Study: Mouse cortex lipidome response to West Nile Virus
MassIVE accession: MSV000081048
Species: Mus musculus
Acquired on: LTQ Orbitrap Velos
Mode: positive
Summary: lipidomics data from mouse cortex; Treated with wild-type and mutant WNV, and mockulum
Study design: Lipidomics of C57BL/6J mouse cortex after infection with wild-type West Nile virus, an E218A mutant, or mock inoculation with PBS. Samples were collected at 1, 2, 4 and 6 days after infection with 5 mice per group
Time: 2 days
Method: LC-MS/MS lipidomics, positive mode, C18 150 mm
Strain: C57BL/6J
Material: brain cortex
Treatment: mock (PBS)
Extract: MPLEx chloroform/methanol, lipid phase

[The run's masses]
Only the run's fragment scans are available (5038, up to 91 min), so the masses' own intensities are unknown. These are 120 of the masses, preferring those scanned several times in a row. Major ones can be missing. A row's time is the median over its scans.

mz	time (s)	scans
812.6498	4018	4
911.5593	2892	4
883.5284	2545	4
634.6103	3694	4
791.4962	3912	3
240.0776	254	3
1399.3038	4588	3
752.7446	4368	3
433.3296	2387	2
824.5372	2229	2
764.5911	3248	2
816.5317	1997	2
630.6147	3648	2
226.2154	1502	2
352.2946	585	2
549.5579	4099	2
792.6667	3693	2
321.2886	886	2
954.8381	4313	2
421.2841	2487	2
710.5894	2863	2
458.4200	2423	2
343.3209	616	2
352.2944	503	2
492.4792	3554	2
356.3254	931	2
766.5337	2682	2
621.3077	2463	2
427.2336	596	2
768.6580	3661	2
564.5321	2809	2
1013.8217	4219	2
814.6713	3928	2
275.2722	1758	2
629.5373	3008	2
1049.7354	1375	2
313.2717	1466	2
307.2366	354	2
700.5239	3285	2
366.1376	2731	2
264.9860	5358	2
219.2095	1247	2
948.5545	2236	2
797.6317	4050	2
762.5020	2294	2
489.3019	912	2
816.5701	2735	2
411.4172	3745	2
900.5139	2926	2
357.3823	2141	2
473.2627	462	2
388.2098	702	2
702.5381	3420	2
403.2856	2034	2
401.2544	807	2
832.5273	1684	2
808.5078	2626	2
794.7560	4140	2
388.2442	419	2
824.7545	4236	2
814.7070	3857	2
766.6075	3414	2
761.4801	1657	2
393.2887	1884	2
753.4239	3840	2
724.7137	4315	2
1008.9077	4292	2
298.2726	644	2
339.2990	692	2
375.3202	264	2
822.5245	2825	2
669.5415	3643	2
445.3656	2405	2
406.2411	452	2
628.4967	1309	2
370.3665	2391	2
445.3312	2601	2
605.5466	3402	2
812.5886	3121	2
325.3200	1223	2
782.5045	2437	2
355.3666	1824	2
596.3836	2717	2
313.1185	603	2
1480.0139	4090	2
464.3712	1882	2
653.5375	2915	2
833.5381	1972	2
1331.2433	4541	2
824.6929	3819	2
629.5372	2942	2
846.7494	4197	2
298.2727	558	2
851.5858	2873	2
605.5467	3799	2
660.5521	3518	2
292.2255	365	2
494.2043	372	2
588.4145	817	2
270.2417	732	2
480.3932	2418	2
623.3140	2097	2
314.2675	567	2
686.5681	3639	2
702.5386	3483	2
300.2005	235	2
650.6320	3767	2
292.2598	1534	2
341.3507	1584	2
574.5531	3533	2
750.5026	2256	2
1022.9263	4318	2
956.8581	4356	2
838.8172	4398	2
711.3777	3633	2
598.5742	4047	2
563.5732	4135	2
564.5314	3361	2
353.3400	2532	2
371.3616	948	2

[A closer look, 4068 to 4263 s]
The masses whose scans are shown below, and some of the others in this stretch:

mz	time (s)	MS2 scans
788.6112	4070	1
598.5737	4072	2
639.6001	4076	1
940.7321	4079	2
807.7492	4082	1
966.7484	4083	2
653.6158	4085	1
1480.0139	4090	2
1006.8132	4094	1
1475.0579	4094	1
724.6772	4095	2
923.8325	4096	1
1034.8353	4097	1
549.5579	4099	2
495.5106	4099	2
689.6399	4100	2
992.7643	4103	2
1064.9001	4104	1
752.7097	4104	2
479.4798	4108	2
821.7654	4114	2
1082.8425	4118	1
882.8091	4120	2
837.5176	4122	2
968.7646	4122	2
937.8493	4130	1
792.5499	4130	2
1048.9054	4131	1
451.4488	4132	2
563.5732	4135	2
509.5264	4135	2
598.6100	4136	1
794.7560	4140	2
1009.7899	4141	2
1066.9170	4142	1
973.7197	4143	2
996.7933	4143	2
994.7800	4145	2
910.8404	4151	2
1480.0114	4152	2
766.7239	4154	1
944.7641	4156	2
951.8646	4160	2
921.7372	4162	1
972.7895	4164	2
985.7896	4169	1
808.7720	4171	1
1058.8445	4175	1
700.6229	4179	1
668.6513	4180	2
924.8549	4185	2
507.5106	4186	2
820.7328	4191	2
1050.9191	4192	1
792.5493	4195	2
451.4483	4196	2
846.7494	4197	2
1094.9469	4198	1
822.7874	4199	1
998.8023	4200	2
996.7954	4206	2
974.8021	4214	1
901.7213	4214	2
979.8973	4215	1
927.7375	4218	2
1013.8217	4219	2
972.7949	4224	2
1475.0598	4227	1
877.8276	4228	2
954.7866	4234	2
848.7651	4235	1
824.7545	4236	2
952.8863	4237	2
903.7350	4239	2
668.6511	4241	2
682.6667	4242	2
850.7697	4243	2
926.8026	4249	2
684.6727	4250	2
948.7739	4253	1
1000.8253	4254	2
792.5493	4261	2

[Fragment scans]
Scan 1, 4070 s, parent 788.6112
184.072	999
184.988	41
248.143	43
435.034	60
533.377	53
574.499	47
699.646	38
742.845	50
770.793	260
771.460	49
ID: phosphatidylcholine; PC 36:1; C44H86NO8P; [M+H]+.
Peaks:
184.072 C5H15NO4P+
248.143 C18H18N+

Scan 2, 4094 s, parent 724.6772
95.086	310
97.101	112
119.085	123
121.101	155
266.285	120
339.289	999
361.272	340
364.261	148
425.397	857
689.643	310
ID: Fragments are those of a diacylglycerol. Mass fits DG 18:1_24:0, C45H86O5, as [M+NH4]+.
Peaks:
95.086 C7H11+
97.101 C7H13+
119.085 C9H11+
121.101 C9H13+
266.285 C18H36N+
339.289 C21H39O3+
361.272 C23H37O3+
425.397 C27H53O3+
689.643 C45H85O4+ (H2O + NH3 lost)

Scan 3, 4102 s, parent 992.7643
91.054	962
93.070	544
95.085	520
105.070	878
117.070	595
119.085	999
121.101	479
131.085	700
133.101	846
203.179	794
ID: triacylglycerol; TG 62:14; C65H98O6; [M+NH4]+.
Peaks:
91.054 C7H7+
93.070 C7H9+
95.085 C7H11+
105.070 C8H9+
117.070 C9H9+
119.085 C9H11+
121.101 C9H13+
131.085 C10H11+
133.101 C10H13+
203.179 C15H23+

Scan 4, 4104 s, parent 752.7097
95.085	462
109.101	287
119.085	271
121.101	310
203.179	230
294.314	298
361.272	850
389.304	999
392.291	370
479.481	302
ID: Tentative composition C47H94NO5+.
Peaks:
95.085 C7H11+
109.101 C8H13+
119.085 C9H11+
121.101 C9H13+
203.179 C15H23+
294.314 C20H40N+
361.272 C23H37O3+
389.304 C25H41O3+
479.481 C32H63O2+

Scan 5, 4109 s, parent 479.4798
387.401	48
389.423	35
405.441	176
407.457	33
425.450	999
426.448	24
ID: Tentative composition C32H63O2+. A better scan would help confirm this.

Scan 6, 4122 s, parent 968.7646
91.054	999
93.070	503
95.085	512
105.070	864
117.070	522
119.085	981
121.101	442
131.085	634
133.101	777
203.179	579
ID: Ion C63H102NO6+, likely [M+NH4]+ of C63H98O6; structure open. Likely class: Glycerolipids.
Peaks:
91.054 C7H7+
93.070 C7H9+
95.085 C7H11+
105.070 C8H9+
117.070 C9H9+
119.085 C9H11+
121.101 C9H13+
131.085 C10H11+
133.101 C10H13+
203.179 C15H23+

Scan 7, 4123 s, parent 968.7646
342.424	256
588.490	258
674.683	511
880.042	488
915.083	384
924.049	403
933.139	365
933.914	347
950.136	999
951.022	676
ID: Tentative composition C63H102NO6+.

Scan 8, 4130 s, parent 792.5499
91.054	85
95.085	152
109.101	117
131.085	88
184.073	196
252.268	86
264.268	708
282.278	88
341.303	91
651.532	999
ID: The ion is C45H79NO8P+. Likely class: Glycerophospholipids.
Peaks:
91.054 C7H7+
95.085 C7H11+
109.101 C8H13+
131.085 C10H11+
184.073 C5H15NO4P+
252.268 C17H34N+
264.268 C18H34N+
282.278 C18H36NO+
341.303 C21H41O3+

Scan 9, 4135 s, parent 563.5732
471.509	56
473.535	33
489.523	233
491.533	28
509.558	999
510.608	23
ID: Likely inorganic or metal-containing ion.

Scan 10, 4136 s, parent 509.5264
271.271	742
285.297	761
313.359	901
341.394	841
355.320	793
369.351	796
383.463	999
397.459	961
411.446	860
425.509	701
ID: Tentative composition C34H69O2+. Some main peaks are unassigned, so the spectrum may be mixed.

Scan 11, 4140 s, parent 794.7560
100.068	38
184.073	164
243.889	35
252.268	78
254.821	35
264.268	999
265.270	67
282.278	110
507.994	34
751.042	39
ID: Ion C50H100NO5+, likely [M+H]+ of C50H99NO5; structure open.
Candidates for C50H99NO5 [M+H]+, with the chance of each:
CCCCCCCCCCCCCC=CC(O)C(CO)NC(=O)CCCCCCCCCCCCCCCOCCCCCCCCCCCCCCCCO, p=0.17
CCCCCCCCCCCCCC=CC(O)C(CO)NC(=O)CCCCCCCCCCCCCCCCCCCCCCCCCCCCCOCCO (in silico), p=0.04
something else, p=0.79
Peaks:
252.268 C17H34N+
264.268 C18H34N+
282.278 C18H36NO+

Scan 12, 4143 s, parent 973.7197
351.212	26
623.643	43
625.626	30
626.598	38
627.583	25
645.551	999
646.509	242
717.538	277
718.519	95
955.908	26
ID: Tentative composition C63H98NaO6+. A better scan would help confirm this.

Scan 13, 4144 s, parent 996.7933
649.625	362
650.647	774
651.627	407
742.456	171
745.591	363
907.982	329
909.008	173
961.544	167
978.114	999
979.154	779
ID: The ion is C65H106NO6+. A better scan would help confirm this.

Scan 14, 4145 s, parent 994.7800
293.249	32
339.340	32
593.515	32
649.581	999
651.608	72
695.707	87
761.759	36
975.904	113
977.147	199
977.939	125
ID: Tentative composition C65H104NO6+.

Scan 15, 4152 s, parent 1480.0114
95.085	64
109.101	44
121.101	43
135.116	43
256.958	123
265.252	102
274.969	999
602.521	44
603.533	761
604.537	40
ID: Ion C81H150NaO17P2+, likely [M+Na]+ of C81H150O17P2; structure open. Likely class: Glycerophospholipids.
Peaks:
95.085 C7H11+
109.101 C8H13+
121.101 C9H13+
135.116 C10H15+
256.958 C3H8NaO8P2+
265.252 C18H33O+
274.969 C3H10NaO9P2+

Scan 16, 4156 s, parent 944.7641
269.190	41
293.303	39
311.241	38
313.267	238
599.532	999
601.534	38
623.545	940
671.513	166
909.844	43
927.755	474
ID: Tentative composition C61H102NO6+.

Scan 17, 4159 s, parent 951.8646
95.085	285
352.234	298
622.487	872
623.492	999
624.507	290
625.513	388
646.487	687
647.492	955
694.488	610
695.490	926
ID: Low-mass fragments fit 95.085 C7H11+.

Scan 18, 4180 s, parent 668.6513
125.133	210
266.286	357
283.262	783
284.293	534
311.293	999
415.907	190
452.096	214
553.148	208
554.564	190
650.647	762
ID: Ion C42H86NO4+, likely [M+H]+ of C42H85NO4; structure open.

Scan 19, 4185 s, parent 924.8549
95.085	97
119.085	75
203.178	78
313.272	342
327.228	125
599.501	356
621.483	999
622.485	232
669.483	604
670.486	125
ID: Low-mass fragments fit 119.085 C9H11+, 95.085 C7H11+.

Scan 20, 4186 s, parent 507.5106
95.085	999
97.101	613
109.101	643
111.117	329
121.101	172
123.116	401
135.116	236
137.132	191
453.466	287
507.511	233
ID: Tentative composition C34H67O2+.
Peaks:
95.085 C7H11+
97.101 C7H13+
109.101 C8H13+
111.117 C8H15+
121.101 C9H13+
123.116 C9H15+
135.116 C10H15+
137.132 C10H17+
453.466 C30H61O2+ (C4H6 lost)
507.511 C34H67O2+ (precursor)

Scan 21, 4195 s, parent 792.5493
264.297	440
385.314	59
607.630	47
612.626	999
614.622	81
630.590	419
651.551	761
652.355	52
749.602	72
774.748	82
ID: Tentative composition C45H79NO8P+. A better scan would help confirm this.

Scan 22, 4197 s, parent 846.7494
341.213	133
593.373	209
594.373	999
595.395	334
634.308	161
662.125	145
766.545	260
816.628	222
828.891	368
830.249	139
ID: Tentative composition C53H100NO6+.

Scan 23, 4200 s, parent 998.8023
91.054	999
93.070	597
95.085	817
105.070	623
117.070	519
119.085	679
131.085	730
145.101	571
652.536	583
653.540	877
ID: Tentative composition C65H106NO6+.

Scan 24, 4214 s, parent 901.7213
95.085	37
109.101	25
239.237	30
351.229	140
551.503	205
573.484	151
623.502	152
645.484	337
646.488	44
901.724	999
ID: Tentative composition C57H98NaO6+.
Peaks:
95.085 C7H11+
109.101 C8H13+
239.237 C16H31O+
351.229 C22H32NaO2+
551.503 C35H67O4+
645.484 C41H66NaO4+
901.724 C57H98NaO6+ (precursor)

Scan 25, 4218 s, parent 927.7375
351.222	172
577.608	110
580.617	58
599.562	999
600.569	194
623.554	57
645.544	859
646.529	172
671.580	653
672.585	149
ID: Tentative composition C59H100NaO6+.
Peaks:
599.562 C37H75O5+

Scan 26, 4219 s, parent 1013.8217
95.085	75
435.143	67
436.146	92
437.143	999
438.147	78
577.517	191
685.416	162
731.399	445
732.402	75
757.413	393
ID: Tentative composition C65H109N2O6+. Another ion of the same compound would help confirm this.

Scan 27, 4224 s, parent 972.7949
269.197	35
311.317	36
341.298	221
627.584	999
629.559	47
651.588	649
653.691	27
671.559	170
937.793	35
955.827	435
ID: Tentative composition C63H106NO6+.
Peaks:
627.584 C46H75+
651.588 C41H79O5+
671.559 C43H75O5+

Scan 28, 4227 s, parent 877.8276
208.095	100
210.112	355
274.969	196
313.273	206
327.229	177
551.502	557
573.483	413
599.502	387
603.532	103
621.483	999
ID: Tentative composition C55H109N2O5+. Another ion of the same compound would help confirm this.

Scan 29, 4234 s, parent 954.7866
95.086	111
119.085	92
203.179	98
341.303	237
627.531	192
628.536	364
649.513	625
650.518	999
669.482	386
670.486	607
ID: Tentative composition C63H104NO5+. Another ion of the same compound would help confirm this.

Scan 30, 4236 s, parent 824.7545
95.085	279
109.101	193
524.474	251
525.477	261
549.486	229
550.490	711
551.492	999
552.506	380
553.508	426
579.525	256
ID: Low-mass fragments fit 109.101 C8H13+, 95.085 C7H11+.

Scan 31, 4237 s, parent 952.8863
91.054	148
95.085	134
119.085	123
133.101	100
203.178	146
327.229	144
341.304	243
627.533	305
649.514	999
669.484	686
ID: Low-mass fragments fit 133.101 C10H13+, 119.085 C9H11+, 95.085 C7H11+, 91.054 C7H7+.

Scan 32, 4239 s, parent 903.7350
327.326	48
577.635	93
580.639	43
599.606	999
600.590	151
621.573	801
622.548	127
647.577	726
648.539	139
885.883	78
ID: The ion is C57H100NaO6+. A better scan would help confirm this.

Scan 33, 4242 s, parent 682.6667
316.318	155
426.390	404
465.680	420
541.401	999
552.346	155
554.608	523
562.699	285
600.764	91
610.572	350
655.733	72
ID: The ion is C43H88NO4+. A better scan would help confirm this.

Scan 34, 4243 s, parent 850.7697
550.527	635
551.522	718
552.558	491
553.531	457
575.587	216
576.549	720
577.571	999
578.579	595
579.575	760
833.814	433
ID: Tentative composition C53H102NO6+. The selected precursor is its M+2 isotope peak.

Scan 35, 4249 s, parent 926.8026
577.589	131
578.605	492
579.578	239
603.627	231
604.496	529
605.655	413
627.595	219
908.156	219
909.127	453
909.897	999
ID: The ion is C59H106NO6+. The selected precursor is its M+2 isotope peak.

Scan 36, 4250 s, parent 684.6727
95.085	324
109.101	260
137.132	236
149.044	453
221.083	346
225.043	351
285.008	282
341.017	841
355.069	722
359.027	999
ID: Low-mass fragments fit 137.132 C10H17+, 109.101 C8H13+, 95.085 C7H11+.

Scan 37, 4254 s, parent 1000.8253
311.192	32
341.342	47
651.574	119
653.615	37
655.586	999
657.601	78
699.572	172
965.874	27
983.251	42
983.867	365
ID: Tentative composition C65H110NO6+.
Peaks:
341.342 C22H45O2+
651.574 C47H73N+•
655.586 C40H79O6+
657.601 C40H81O6+
699.572 C48H75O3+

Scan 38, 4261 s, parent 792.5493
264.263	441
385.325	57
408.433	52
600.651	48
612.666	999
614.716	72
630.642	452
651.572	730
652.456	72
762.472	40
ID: Tentative composition C45H79NO8P+. Some main peaks are unassigned, so the spectrum may be mixed.

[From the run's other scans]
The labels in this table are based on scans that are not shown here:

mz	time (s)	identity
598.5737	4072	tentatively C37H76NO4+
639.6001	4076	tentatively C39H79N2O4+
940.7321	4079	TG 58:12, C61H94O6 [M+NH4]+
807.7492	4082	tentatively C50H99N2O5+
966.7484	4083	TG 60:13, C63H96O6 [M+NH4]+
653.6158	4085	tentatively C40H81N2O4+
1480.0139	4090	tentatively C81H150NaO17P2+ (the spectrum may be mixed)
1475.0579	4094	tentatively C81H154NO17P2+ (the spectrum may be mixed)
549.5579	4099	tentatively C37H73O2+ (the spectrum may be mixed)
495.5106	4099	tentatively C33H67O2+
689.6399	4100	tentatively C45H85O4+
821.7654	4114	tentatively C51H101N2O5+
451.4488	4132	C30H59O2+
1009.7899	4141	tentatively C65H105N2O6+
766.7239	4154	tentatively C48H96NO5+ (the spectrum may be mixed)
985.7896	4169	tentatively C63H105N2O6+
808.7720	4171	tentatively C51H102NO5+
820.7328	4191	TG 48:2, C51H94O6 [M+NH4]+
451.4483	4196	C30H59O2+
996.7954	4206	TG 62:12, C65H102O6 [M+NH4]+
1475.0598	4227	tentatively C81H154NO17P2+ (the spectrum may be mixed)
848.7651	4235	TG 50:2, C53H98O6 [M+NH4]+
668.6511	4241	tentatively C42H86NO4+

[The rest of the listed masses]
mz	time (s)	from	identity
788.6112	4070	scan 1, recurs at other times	PC 36:1, C44H86NO8P [M+H]+ (perhaps background, or a peak's tail)
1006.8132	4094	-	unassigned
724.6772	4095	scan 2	DG 18:1_24:0, C45H86O5 [M+NH4]+
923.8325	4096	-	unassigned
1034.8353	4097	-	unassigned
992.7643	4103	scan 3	TG 62:14, C65H98O6 [M+NH4]+
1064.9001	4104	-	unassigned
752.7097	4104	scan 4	tentatively C47H94NO5+
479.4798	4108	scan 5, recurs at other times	tentatively C32H63O2+ (perhaps background, or a peak's tail)
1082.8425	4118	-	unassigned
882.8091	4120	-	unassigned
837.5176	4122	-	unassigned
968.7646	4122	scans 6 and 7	probably C63H98O6 [M+NH4]+
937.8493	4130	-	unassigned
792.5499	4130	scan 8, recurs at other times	C45H79NO8P+ (perhaps background, or a peak's tail)
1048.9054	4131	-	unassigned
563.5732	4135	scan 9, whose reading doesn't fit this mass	unassigned
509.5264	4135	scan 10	tentatively C34H69O2+ (the spectrum may be mixed)
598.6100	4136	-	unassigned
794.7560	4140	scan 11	probably C50H99NO5 [M+H]+
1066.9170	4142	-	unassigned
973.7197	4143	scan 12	tentatively C63H98NaO6+
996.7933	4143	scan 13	probably C65H106NO6+
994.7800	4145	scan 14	tentatively C65H104NO6+
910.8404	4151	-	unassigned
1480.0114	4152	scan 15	probably C81H150O17P2 [M+Na]+
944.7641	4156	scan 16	tentatively C61H102NO6+
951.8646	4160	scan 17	unassigned
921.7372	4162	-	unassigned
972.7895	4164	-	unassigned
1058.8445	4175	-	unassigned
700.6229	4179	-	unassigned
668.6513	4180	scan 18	probably C42H85NO4 [M+H]+
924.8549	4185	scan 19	unassigned
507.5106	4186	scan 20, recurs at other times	tentatively C34H67O2+ (perhaps background, or a peak's tail)
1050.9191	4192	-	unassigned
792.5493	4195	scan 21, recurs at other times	tentatively C45H79NO8P+ (perhaps background, or a peak's tail)
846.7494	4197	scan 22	tentatively C53H100NO6+
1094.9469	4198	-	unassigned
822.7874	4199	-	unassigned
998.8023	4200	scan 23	perhaps an isotope peak of C65H106NO6+
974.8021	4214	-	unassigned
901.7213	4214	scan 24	tentatively C57H98NaO6+
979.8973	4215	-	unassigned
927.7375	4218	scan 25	tentatively C59H100NaO6+
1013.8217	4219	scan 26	tentatively C65H109N2O6+
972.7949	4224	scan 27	tentatively C63H106NO6+
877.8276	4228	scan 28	tentatively C55H109N2O5+
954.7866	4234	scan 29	tentatively C63H104NO5+
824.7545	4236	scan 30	unassigned
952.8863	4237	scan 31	unassigned
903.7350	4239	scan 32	probably C57H100NaO6+
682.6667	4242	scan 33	probably C43H88NO4+
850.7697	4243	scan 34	perhaps an isotope peak of C53H102NO6+
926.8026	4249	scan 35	perhaps an isotope peak of C59H106NO6+
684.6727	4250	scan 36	unassigned
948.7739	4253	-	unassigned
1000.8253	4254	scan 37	tentatively C65H110NO6+
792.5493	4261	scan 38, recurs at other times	tentatively C45H79NO8P+ (the spectrum may be mixed) (perhaps background, or a peak's tail)